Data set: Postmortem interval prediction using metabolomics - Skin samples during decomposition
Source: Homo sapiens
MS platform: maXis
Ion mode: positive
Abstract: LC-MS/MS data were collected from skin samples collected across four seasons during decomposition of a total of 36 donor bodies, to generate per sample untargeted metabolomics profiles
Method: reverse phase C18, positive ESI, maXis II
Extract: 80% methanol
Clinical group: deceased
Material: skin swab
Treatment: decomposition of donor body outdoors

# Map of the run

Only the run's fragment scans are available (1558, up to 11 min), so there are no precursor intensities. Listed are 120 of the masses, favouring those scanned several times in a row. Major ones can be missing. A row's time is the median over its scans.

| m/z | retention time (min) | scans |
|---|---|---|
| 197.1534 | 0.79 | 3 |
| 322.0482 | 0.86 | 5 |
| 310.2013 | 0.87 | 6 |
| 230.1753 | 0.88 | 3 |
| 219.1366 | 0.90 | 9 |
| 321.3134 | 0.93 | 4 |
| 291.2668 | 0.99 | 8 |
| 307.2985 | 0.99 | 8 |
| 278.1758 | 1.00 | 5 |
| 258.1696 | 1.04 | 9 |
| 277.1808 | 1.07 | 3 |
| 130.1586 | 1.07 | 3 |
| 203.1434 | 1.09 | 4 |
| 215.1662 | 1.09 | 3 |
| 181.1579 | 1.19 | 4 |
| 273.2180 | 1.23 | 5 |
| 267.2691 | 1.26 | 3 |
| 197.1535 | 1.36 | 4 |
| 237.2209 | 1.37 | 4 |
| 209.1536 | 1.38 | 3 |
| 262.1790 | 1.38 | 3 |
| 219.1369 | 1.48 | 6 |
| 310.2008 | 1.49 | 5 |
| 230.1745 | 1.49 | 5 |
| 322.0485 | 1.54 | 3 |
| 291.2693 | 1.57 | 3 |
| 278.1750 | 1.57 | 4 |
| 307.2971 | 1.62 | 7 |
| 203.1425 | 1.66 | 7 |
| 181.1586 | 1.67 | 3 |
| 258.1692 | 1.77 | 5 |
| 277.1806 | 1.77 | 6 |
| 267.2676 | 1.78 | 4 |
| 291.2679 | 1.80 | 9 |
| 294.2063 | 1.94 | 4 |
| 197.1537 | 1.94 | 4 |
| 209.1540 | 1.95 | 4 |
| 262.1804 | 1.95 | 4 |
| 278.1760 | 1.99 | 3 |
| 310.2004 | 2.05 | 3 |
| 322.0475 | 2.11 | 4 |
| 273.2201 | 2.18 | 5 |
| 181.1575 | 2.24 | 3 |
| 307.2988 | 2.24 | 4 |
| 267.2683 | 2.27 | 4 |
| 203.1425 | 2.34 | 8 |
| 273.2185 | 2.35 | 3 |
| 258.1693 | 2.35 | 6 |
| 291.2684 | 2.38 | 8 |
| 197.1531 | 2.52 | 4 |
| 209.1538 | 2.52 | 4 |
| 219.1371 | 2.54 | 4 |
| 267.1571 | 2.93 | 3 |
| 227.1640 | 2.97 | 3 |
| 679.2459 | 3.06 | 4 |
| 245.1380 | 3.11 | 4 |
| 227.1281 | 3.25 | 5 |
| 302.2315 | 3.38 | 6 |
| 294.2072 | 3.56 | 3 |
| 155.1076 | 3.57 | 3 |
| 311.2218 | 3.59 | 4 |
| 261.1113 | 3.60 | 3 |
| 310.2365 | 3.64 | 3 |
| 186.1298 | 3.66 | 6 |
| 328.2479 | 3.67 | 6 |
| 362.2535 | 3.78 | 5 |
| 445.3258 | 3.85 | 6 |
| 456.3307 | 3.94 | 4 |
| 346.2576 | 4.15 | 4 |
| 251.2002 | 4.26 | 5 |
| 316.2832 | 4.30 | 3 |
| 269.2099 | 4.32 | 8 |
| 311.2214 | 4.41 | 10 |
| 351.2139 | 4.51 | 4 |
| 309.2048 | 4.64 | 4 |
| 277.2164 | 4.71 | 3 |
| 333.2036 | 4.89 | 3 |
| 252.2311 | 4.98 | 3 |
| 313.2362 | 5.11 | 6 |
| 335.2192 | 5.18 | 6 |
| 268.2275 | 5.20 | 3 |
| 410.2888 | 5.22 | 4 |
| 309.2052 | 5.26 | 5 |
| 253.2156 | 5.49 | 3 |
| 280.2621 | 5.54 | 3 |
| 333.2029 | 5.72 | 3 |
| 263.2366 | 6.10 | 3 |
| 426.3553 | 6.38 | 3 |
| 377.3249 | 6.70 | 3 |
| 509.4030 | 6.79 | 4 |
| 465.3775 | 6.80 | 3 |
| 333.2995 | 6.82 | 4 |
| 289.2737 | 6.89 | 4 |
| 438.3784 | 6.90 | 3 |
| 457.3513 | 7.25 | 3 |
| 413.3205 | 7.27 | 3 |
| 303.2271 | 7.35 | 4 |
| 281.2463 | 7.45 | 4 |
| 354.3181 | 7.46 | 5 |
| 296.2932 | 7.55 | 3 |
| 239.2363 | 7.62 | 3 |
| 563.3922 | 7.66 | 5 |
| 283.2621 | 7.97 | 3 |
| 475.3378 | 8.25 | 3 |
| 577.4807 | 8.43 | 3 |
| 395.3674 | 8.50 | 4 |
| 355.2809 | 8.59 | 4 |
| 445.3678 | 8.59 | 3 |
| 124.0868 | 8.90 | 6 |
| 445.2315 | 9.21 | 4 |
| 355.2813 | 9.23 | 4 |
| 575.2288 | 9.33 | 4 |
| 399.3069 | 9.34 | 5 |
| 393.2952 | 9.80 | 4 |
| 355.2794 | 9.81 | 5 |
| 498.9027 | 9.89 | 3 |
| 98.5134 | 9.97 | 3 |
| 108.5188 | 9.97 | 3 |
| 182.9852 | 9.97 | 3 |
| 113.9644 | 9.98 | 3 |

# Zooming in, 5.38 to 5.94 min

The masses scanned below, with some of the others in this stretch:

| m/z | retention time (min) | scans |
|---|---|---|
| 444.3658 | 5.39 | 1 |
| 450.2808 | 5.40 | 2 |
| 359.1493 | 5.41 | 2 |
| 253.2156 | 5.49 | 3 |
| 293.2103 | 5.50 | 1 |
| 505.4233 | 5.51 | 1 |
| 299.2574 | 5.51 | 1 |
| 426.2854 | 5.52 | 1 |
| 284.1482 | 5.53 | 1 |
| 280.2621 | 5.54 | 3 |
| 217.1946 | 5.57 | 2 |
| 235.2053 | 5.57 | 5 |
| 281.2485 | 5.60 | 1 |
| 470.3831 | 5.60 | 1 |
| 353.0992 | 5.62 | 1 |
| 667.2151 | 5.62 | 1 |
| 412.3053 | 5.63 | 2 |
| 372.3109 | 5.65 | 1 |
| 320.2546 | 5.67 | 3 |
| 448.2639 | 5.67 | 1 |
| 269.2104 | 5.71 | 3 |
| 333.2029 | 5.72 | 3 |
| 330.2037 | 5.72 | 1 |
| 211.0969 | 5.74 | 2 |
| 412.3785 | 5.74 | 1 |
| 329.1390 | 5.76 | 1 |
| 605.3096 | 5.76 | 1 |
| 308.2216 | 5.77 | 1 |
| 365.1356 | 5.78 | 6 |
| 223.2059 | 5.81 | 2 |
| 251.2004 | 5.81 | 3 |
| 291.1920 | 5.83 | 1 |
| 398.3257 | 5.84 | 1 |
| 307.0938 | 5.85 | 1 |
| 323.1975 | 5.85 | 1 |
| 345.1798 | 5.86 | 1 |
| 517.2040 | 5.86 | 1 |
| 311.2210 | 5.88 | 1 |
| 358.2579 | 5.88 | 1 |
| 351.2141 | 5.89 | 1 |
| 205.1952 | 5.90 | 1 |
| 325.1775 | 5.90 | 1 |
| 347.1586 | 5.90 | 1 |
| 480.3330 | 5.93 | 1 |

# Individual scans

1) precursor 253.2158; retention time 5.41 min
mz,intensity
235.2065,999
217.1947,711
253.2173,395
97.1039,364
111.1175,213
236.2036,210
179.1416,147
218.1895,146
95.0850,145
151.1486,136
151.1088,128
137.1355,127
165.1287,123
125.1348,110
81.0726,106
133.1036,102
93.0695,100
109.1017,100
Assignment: Composition C16H29O2+; not identified further.

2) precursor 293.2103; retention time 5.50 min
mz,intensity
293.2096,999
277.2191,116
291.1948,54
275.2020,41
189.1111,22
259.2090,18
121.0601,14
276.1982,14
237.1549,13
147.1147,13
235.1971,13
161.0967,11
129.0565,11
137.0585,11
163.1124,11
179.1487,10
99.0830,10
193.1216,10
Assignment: Precursor loses H2O to 275.2020. Fragments: 275.2020 C18H27O2+, 161.0967 C11H13O+, 129.0565 C6H9O3+. Tentative composition C18H29O3+.

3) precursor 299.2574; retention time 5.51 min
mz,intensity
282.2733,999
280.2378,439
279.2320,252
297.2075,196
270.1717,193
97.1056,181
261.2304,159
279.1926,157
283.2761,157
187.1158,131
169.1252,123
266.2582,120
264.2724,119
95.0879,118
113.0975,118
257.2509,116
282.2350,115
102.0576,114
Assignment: Tentative composition C18H35O3+. Some main peaks are unassigned, so the spectrum may be mixed.

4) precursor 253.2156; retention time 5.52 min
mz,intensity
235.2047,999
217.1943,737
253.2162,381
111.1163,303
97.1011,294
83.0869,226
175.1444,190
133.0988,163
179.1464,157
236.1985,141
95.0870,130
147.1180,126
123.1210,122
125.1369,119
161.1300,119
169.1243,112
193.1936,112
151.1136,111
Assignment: Composition C16H29O2+; not identified further.

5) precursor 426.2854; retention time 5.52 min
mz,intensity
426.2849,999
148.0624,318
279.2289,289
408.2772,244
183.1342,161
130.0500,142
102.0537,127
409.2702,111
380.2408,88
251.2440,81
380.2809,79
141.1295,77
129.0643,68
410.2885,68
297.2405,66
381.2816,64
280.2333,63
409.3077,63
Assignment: Precursor loses H2O to 408.2772, CH2O2 to 380.2809. Tentative composition C23H40NO6+.

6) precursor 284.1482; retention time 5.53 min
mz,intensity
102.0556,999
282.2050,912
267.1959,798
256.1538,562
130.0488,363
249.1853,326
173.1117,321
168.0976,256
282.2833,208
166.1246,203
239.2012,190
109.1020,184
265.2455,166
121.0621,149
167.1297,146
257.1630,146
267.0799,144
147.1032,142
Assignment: Precursor loses CO to 256.1538. Low-mass fragments fit 109.1020 C8H13+, 102.0556 C4H8NO2+. Formula: undetermined. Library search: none.

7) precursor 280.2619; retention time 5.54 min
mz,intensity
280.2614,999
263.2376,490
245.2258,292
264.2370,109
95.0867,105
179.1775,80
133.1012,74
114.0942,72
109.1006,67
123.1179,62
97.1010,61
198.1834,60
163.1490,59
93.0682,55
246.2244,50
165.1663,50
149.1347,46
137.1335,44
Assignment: Precursor loses NH3 to 263.2376, H2O + NH3 to 245.2258. Assigned product ions: 263.2376 C18H31O+, 245.2258 C18H29+, 133.1012 C10H13+, 95.0867 C7H11+. Tentatively the lipid FA 18:2 amide (C18H33NO, [M+H]+).

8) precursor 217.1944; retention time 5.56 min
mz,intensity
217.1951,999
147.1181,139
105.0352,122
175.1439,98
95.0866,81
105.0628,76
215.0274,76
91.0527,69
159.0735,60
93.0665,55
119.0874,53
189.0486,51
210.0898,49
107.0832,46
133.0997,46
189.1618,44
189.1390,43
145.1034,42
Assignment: Tentative composition C16H25+.

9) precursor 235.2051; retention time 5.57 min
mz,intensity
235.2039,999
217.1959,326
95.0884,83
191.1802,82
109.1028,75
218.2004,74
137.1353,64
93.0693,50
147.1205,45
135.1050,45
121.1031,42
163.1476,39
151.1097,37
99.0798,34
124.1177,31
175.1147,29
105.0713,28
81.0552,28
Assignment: Peaks explained: 217.1959 C16H25+, 191.1802 C14H23+, 163.1476 C12H19+, 109.1028 C8H13+, 99.0798 C6H11O+, 93.0693 C7H9+. Composition C16H27O+; not identified further.

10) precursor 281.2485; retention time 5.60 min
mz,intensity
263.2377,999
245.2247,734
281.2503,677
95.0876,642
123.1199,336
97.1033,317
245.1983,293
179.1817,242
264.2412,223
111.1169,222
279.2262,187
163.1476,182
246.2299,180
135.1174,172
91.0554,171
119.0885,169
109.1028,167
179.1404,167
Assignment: Precursor loses H2O to 263.2377. Composition C18H33O2+; not identified further.

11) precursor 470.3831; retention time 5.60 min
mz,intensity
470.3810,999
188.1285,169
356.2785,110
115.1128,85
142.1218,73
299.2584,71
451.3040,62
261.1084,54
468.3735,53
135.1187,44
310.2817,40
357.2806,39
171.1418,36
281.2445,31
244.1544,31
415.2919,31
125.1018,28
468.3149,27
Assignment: Formula candidates: C27H52NO5+ 0.50. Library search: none.

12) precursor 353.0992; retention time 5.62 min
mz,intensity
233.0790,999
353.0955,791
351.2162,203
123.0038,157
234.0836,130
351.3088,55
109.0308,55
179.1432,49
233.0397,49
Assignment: C18H18NaO6+; most likely C18H18O6 as [M+Na]+. No structure assigned. A better scan would help confirm this.
Chance of each structure for C18H18O6 [M+Na]+: 0.18 O=C(OCCOCCOC(=O)c1ccccc1O)c1ccccc1 (in silico) | 0.82 not listed

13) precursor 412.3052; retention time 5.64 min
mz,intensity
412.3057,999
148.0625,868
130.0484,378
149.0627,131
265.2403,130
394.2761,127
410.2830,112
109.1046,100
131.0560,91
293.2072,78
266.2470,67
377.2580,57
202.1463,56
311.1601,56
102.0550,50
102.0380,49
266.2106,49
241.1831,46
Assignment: Assigned product ions: 266.2470 C17H32NO+, 266.2106 C16H28NO2+, 130.0484 C5H8NO3+, 102.0550 C4H8NO2+. C23H42NO5+; most likely C23H41NO5 as [M+H]+. No structure assigned.

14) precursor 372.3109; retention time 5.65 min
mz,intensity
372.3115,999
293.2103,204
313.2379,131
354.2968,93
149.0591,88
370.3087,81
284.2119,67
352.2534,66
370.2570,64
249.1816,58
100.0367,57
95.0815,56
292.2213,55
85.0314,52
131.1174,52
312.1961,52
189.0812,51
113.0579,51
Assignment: Precursor loses C3H9N to 313.2379. Tentative composition C21H42NO4+.

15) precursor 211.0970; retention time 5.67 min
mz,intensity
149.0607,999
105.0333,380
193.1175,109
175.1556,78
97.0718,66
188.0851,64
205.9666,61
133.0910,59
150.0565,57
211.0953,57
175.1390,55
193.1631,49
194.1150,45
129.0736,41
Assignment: [M+H]+ of C11H14O4, probably 2-(2-Hydroxyethoxy)ethyl benzoate, O=C(OCCOCCO)c1ccccc1. A better scan would help confirm this.
Chance of each structure for C11H14O4 [M+H]+: 0.77 2-(2-Hydroxyethoxy)ethyl benzoate, O=C(OCCOCCO)c1ccccc1 | 0.23 not listed

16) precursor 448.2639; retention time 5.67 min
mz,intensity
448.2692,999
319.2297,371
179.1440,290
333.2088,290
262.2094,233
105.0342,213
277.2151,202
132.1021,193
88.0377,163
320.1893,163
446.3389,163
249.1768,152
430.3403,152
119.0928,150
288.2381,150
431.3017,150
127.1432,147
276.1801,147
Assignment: Tentative composition C23H39NNaO6+. Another ion of the same compound would help confirm this.

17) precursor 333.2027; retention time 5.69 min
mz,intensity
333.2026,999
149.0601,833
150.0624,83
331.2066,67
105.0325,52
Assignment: Tentative composition C20H29O4+. A better scan would help confirm this.

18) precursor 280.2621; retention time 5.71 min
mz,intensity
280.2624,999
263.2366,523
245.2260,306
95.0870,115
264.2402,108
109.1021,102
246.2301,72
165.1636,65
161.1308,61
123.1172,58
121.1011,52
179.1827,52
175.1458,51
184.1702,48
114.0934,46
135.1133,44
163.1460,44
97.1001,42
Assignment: Composition C18H34NO+; not identified further.

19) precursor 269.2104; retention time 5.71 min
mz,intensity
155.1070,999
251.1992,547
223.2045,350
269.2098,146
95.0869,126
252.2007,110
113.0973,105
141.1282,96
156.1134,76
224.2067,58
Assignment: Fragments: 251.1992 C16H27O2+, 155.1070 C9H15O2+. Composition C16H29O3+; not identified further.

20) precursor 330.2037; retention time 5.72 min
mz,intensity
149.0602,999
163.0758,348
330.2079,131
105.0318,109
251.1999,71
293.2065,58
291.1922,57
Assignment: Tentative composition C20H28NO3+. A better scan would help confirm this.

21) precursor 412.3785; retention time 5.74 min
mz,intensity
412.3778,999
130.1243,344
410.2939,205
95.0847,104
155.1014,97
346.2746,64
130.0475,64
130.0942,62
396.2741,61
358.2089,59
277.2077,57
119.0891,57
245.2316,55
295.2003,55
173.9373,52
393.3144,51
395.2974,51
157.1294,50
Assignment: Tentative composition C25H50NO3+. A better scan would help confirm this.

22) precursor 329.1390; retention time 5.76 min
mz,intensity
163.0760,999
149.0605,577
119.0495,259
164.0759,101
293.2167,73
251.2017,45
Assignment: C19H21O5+; most likely C19H20O5 as [M+H]+. No structure assigned. A better scan would help confirm this.

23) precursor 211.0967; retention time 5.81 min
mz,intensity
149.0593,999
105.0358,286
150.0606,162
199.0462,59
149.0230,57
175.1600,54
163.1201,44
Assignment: [M+H]+ of C11H14O4, probably 2-(2-Hydroxyethoxy)ethyl benzoate, O=C(OCCOCCO)c1ccccc1. Class: Benzene and substituted derivatives. A better scan would help confirm this.
Chance of each structure for C11H14O4 [M+H]+: 0.76 2-(2-Hydroxyethoxy)ethyl benzoate, O=C(OCCOCCO)c1ccccc1 | 0.24 not listed

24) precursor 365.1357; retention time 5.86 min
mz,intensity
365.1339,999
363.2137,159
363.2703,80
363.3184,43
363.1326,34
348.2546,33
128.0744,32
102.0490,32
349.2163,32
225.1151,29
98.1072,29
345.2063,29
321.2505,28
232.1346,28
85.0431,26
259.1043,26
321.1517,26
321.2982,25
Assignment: Composition C20H22NaO5+; not identified further. Another ion of the same compound would help confirm this.

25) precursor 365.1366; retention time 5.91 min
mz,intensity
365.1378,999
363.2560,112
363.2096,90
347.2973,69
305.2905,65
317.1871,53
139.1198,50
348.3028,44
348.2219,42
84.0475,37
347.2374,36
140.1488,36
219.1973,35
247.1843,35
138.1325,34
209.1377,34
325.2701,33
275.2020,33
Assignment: Tentative composition C20H22NaO5+. Another ion of the same compound would help confirm this.

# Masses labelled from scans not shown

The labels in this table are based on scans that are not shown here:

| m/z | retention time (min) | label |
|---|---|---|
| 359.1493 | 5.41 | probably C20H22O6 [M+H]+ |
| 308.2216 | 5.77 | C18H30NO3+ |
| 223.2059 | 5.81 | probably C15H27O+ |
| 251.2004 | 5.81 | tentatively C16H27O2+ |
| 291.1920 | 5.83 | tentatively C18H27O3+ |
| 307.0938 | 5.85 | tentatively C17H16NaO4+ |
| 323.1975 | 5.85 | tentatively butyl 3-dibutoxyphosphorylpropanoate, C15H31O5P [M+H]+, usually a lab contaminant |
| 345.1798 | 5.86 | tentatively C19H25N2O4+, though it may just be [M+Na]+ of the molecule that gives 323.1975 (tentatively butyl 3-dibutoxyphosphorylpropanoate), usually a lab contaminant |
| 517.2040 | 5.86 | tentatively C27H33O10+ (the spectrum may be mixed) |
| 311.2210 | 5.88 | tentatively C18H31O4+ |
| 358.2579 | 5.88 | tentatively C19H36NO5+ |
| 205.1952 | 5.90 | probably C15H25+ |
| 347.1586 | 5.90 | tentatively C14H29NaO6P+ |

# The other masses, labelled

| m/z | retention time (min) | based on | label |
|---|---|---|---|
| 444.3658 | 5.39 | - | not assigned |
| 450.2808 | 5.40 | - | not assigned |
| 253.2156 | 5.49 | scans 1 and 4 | C16H29O2+ |
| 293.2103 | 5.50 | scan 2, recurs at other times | tentatively C18H29O3+ (perhaps background, or a peak's tail) |
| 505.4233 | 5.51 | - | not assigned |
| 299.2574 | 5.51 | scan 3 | tentatively C18H35O3+ (the spectrum may be mixed) |
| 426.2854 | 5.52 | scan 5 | tentatively C23H40NO6+ |
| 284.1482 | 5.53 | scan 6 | not assigned |
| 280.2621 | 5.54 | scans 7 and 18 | tentatively FA 18:2 amide, C18H33NO [M+H]+ |
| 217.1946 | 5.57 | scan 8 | tentatively C16H25+ |
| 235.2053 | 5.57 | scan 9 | C16H27O+ |
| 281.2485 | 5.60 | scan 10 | probably C18H33O2+ |
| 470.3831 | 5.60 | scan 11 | not assigned |
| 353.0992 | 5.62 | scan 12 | probably C18H18O6 [M+Na]+ |
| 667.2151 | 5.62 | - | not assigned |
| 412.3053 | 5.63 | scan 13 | probably C23H41NO5 [M+H]+ |
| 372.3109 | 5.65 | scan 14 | tentatively C21H42NO4+ |
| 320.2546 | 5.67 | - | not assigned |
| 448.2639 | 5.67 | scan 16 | tentatively C23H39NNaO6+ |
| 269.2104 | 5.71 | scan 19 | C16H29O3+ |
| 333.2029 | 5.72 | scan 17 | tentatively C20H29O4+ |
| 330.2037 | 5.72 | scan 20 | tentatively C20H28NO3+ |
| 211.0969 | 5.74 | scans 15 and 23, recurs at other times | likely 2-(2-Hydroxyethoxy)ethyl benzoate, C11H14O4 [M+H]+, usually a lab contaminant (perhaps background, or a peak's tail) |
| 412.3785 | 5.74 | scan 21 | tentatively C25H50NO3+ |
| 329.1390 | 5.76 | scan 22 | probably C19H20O5 [M+H]+ |
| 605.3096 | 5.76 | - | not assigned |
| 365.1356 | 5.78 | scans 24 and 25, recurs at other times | probably C20H22NaO5+ (perhaps background, or a peak's tail) |
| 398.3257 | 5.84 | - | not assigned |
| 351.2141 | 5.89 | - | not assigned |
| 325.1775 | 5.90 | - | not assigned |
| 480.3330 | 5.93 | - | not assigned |